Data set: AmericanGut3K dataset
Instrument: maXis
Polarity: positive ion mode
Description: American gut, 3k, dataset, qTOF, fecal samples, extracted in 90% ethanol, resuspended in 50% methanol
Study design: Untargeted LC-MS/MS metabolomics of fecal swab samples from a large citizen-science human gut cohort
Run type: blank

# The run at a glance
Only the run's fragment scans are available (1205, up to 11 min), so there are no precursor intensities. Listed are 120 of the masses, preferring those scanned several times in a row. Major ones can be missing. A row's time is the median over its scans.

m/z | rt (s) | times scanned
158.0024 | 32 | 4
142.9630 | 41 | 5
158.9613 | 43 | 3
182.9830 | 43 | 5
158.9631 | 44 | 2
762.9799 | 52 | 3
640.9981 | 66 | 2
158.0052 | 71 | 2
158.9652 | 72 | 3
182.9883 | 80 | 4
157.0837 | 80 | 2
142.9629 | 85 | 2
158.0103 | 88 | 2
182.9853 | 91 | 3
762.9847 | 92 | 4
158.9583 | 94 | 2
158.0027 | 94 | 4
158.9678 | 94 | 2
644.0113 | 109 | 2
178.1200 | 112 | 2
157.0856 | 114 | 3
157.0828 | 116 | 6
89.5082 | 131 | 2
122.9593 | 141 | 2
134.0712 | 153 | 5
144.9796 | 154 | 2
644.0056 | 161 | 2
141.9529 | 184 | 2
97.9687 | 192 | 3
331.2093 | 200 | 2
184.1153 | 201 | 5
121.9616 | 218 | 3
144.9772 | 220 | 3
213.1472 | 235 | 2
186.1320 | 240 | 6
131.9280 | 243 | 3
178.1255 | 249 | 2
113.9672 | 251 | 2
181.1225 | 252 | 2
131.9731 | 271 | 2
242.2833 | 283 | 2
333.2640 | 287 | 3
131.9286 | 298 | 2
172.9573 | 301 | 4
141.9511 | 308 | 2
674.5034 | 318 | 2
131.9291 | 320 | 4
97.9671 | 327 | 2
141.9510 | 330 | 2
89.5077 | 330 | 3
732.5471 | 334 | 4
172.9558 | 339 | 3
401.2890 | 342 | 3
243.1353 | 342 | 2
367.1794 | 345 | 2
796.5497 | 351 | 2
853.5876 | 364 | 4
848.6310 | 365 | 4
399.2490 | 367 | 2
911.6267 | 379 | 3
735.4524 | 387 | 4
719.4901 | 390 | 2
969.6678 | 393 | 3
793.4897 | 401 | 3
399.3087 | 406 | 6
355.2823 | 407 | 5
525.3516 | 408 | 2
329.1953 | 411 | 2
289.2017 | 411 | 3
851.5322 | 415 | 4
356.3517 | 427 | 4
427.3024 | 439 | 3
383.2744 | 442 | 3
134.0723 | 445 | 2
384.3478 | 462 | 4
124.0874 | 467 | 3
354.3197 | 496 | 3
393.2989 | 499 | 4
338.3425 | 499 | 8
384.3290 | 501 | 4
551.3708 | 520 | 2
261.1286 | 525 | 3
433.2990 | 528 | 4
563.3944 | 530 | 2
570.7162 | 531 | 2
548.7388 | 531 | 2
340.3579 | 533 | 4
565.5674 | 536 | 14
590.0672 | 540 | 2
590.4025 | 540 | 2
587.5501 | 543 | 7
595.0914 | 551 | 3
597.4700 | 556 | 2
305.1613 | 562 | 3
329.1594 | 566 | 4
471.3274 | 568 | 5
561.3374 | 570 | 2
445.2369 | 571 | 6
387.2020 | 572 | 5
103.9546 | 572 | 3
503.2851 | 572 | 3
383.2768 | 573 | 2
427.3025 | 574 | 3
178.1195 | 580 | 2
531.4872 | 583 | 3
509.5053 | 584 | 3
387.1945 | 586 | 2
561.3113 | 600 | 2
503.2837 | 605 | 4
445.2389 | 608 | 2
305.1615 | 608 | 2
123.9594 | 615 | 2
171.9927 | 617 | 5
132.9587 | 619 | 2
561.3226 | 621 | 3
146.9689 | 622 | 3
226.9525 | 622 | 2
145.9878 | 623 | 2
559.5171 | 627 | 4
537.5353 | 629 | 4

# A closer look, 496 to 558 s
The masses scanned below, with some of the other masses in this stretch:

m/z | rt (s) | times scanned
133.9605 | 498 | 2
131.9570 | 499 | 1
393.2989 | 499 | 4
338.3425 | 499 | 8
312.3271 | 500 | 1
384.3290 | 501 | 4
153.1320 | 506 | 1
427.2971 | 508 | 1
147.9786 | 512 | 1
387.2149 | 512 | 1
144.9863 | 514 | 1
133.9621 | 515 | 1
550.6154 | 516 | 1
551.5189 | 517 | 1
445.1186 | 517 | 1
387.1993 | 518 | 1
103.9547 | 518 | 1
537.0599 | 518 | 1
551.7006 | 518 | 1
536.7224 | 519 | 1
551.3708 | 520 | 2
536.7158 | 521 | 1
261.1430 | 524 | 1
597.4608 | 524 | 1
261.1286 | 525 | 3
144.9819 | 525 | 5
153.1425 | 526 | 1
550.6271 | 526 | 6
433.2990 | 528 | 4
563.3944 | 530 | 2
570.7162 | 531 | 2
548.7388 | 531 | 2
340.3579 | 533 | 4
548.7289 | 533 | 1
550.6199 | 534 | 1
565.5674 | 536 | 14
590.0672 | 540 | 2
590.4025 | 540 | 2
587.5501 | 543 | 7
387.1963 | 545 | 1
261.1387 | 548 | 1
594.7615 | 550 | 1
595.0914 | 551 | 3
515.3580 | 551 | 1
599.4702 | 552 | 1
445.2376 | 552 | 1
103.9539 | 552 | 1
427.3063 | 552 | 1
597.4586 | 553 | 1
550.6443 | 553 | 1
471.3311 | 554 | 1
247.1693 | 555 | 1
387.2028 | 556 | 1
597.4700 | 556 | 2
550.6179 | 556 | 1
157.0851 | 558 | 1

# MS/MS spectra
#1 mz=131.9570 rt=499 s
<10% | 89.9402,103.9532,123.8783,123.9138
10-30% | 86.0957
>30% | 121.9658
Likely inorganic or metal-containing ion. (p = 0.80)

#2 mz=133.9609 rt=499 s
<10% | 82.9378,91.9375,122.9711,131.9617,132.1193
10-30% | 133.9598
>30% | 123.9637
Likely inorganic or metal-containing ion. (p = 0.80)

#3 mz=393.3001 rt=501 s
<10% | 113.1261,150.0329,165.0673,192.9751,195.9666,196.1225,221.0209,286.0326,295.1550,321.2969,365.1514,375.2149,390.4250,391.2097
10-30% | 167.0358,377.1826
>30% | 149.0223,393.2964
Composition C22H42NaO4+; not identified further. A better scan would help confirm this.

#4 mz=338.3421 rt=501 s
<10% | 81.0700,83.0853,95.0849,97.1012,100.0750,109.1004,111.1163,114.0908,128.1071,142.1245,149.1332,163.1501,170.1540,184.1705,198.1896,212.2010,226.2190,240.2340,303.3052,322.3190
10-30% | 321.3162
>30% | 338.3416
Precursor loses NH3 to 321.3162, H2O + NH3 to 303.3052. Tentatively the lipid FA 22:1 amide (C22H43NO, [M+H]+). (p = 0.51)

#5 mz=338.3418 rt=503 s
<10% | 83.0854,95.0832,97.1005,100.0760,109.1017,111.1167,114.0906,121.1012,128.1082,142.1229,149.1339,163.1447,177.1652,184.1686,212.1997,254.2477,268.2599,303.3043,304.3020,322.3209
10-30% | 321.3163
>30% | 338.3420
Precursor loses H2O + NH3 to 303.3043. Tentatively the lipid FA 22:1 amide (C22H43NO, [M+H]+). (p = 0.50)

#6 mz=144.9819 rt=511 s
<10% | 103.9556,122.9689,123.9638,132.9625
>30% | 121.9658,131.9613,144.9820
Likely inorganic or metal-containing ion. (p = 0.80)

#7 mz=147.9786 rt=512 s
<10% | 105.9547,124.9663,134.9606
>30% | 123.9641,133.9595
Likely inorganic or metal-containing ion. (p = 0.80)

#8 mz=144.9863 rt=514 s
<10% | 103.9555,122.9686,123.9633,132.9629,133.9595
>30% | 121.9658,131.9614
Likely inorganic or metal-containing ion. (p = 0.80)

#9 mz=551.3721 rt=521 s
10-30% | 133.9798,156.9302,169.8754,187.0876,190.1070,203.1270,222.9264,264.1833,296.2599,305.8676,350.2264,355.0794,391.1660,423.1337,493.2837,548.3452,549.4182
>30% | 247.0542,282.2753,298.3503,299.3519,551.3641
Tentative composition C33H52NaO5+. Another ion of the same compound would help confirm this.

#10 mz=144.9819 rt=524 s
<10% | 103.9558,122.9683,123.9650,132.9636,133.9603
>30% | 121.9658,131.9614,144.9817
Likely inorganic or metal-containing ion. (p = 0.80)

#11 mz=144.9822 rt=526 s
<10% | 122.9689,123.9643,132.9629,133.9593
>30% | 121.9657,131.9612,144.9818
Likely inorganic or metal-containing ion. (p = 0.80)

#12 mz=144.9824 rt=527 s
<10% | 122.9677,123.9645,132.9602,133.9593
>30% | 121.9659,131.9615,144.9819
Likely inorganic or metal-containing ion. (p = 0.80)

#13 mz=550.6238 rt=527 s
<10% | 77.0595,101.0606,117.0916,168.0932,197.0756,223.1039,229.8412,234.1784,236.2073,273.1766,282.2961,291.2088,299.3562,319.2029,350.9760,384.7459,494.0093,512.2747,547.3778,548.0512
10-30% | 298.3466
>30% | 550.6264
Not annotated.

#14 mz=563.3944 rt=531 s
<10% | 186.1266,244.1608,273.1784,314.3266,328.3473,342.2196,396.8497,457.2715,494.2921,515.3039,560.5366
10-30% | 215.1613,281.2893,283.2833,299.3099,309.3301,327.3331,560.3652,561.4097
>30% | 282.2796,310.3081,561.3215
Tentative composition C33H55O7+. A better scan would help confirm this. Much of the strong signal is not assigned to this ion.

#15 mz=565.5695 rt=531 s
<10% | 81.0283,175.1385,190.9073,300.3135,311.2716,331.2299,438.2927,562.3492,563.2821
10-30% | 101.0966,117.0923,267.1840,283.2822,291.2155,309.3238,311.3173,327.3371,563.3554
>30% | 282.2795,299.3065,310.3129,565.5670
Tentative composition C36H73N2O2+. A better scan would help confirm this.

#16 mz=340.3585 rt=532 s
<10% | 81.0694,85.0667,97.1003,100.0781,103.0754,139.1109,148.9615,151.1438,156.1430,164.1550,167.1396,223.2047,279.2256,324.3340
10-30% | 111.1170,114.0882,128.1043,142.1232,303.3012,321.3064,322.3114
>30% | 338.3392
Formula candidates: C22H46NO+, score 0.43.

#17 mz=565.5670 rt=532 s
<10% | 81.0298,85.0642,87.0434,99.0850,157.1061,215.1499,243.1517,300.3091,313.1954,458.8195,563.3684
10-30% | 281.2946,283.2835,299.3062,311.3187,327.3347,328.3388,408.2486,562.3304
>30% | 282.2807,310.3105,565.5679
Likely formula C36H72N2O2 ([M+H]+, ion C36H73N2O2+). (p = 0.80).
Ranked candidates for C36H72N2O2 [M+H]+:
- N-[4-(hexadecanoylamino)butyl]hexadecanamide, CCCCCCCCCCCCCCCC(=O)NCCCCNC(=O)CCCCCCCCCCCCCCC: 0.20
- N-[2-(hexadecanoylamino)ethyl]octadecanamide, CCCCCCCCCCCCCCCCCC(=O)NCCNC(=O)CCCCCCCCCCCCCCC: 0.18
- not listed: 0.62

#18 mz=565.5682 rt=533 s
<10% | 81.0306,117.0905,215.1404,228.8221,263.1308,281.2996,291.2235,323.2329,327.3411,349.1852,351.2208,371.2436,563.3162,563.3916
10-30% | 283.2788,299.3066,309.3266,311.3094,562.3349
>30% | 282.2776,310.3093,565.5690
Tentative composition C36H73N2O2+. (p = 0.58).
Ranked candidates for C36H72N2O2 [M+H]+:
- N-[2-(hexadecanoylamino)ethyl]octadecanamide, CCCCCCCCCCCCCCCCCC(=O)NCCNC(=O)CCCCCCCCCCCCCCC: 0.37
- N-[4-(hexadecanoylamino)butyl]hexadecanamide, CCCCCCCCCCCCCCCC(=O)NCCCCNC(=O)CCCCCCCCCCCCCCC: 0.05
- not listed: 0.58

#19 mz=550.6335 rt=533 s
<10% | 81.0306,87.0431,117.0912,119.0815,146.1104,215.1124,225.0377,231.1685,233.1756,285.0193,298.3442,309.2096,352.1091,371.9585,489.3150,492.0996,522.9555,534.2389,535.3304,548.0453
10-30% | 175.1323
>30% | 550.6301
Not annotated.

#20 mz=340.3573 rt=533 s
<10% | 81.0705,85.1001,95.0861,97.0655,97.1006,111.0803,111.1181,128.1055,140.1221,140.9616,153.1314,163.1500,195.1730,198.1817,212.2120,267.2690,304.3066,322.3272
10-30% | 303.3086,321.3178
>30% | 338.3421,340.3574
Tentative composition C22H46NO+.

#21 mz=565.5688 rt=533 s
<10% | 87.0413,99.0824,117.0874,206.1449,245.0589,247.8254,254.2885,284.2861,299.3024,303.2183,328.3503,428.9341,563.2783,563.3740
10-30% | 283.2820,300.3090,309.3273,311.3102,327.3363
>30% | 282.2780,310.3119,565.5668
[M+H]+ of C36H72N2O2; probably N-[2-(hexadecanoylamino)ethyl]octadecanamide, CCCCCCCCCCCCCCCCCC(=O)NCCNC(=O)CCCCCCCCCCCCCCC or a near isomer. A better scan would help confirm this. (p = 0.73)

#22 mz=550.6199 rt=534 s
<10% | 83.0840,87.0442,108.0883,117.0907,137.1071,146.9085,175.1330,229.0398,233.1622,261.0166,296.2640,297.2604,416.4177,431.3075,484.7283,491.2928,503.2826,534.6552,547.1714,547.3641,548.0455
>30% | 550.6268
No annotation.

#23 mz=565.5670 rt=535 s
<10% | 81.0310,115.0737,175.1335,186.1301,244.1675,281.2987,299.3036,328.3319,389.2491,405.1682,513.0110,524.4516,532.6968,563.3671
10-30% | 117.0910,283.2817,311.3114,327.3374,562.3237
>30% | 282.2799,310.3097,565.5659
Tentative composition C36H73N2O2+. (p = 0.63). Class: Fatty Acyls.
Ranked candidates for C36H72N2O2 [M+H]+:
- N-[2-(hexadecanoylamino)ethyl]octadecanamide, CCCCCCCCCCCCCCCCCC(=O)NCCNC(=O)CCCCCCCCCCCCCCC: 0.20
- N-[4-(hexadecanoylamino)butyl]hexadecanamide, CCCCCCCCCCCCCCCC(=O)NCCCCNC(=O)CCCCCCCCCCCCCCC: 0.19
- not listed: 0.61

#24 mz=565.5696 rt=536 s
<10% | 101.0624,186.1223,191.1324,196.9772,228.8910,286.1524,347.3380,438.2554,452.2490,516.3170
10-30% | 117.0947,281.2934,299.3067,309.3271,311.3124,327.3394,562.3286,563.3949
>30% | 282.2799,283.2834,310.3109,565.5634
[M+H]+ of C36H72N2O2; probably N-[2-(hexadecanoylamino)ethyl]octadecanamide, CCCCCCCCCCCCCCCCCC(=O)NCCNC(=O)CCCCCCCCCCCCCCC or a near isomer. (p = 0.71) Class: Fatty Acyls. A better scan would help confirm this.

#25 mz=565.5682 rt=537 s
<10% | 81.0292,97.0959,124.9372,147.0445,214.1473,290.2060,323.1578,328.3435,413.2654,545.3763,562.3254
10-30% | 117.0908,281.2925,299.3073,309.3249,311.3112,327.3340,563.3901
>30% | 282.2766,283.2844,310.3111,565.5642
Composition C36H73N2O2+; not identified further. A better scan would help confirm this.

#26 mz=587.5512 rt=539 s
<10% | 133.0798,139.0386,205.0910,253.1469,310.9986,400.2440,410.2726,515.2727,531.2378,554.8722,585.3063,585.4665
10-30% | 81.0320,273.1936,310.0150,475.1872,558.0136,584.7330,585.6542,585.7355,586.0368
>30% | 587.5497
Tentative composition C36H72N2NaO2+. Another ion of the same compound would help confirm this.

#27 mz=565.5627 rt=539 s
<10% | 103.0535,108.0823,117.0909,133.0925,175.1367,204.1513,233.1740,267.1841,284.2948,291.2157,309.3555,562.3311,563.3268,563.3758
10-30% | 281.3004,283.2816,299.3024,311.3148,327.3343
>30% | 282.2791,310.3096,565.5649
[M+H]+ of C36H72N2O2; a weak lead is N-[2-(hexadecanoylamino)ethyl]octadecanamide, CCCCCCCCCCCCCCCCCC(=O)NCCNC(=O)CCCCCCCCCCCCCCC or something close to it. A better scan would help confirm this. (p = 0.65)

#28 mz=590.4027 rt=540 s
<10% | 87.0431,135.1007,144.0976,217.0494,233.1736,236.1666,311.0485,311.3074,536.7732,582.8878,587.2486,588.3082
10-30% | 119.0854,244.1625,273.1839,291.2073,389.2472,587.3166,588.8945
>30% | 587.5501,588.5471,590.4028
Tentative composition C32H57NNaO7+. Another ion of the same compound would help confirm this.

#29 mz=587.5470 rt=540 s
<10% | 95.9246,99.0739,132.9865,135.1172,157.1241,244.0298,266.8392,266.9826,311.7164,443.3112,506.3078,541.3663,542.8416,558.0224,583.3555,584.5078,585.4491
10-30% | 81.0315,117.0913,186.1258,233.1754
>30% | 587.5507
Composition C36H72N2NaO2+; not identified further. Another ion of the same compound would help confirm this.

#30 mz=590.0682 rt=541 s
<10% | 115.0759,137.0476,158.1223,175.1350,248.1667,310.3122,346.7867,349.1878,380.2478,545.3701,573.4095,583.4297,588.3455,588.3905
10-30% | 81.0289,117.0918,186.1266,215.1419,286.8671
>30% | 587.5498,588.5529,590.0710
Likely inorganic or metal-containing ion. A better scan would help confirm this. (p = 0.76)

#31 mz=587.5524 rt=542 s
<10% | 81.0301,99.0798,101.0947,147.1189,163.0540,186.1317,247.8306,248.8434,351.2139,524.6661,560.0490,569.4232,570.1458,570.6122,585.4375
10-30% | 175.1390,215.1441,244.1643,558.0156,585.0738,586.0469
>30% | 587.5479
Tentative composition C36H72N2NaO2+. Another ion of the same compound would help confirm this.

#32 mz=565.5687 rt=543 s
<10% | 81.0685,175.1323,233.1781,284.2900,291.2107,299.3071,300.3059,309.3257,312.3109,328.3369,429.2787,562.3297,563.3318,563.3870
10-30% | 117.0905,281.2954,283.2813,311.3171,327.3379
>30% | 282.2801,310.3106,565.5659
[M+H]+ of C36H72N2O2; probably N-[2-(hexadecanoylamino)ethyl]octadecanamide, CCCCCCCCCCCCCCCCCC(=O)NCCNC(=O)CCCCCCCCCCCCCCC or a near isomer. (p = 0.71)

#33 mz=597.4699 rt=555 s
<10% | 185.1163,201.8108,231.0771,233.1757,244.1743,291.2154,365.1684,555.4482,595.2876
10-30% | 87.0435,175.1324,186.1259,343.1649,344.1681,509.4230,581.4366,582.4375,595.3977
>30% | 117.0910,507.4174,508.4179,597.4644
Unassigned.

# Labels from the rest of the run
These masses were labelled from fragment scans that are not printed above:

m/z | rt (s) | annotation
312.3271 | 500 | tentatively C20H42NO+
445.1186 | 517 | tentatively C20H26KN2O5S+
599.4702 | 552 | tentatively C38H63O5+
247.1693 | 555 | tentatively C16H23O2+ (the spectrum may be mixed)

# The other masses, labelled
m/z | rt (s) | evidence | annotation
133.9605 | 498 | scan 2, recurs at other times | probably an inorganic or metal-containing ion (perhaps background, or a peak's tail)
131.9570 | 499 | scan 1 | probably an inorganic or metal-containing ion
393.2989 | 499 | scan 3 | probably C22H42NaO4+
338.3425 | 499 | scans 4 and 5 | tentatively FA 22:1 amide, C22H43NO [M+H]+, usually a lab contaminant
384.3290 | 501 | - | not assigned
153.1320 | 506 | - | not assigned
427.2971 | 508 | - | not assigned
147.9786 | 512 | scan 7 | probably an inorganic or metal-containing ion
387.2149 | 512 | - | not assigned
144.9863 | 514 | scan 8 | probably an inorganic or metal-containing ion
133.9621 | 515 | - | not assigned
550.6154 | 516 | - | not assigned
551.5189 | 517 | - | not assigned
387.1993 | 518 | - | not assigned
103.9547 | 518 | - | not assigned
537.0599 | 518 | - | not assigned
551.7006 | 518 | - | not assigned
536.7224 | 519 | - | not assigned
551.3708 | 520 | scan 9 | tentatively C33H52NaO5+
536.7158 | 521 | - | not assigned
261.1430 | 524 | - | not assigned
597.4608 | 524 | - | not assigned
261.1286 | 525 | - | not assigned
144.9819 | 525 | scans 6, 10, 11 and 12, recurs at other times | probably an inorganic or metal-containing ion (perhaps background, or a peak's tail)
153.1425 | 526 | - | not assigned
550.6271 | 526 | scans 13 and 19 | not assigned
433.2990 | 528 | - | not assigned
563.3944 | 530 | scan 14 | tentatively C33H55O7+ (the spectrum may be mixed)
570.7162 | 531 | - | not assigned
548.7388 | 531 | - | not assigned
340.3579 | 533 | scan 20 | tentatively C22H46NO+
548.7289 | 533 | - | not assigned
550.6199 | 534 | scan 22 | not assigned
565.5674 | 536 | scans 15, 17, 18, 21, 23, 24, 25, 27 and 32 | likely N-[2-(hexadecanoylamino)ethyl]octadecanamide or an isomer, C36H72N2O2 [M+H]+, usually a lab contaminant
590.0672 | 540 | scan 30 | probably an inorganic or metal-containing ion
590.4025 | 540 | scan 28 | tentatively C32H57NNaO7+
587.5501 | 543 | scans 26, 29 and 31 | tentatively C36H72N2NaO2+
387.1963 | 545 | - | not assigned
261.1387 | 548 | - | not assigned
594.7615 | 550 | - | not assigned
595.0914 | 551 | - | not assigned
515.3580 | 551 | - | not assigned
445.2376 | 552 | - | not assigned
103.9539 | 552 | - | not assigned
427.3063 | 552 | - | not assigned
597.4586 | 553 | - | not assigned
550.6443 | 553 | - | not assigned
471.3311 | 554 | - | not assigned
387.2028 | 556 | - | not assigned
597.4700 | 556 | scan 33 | not assigned
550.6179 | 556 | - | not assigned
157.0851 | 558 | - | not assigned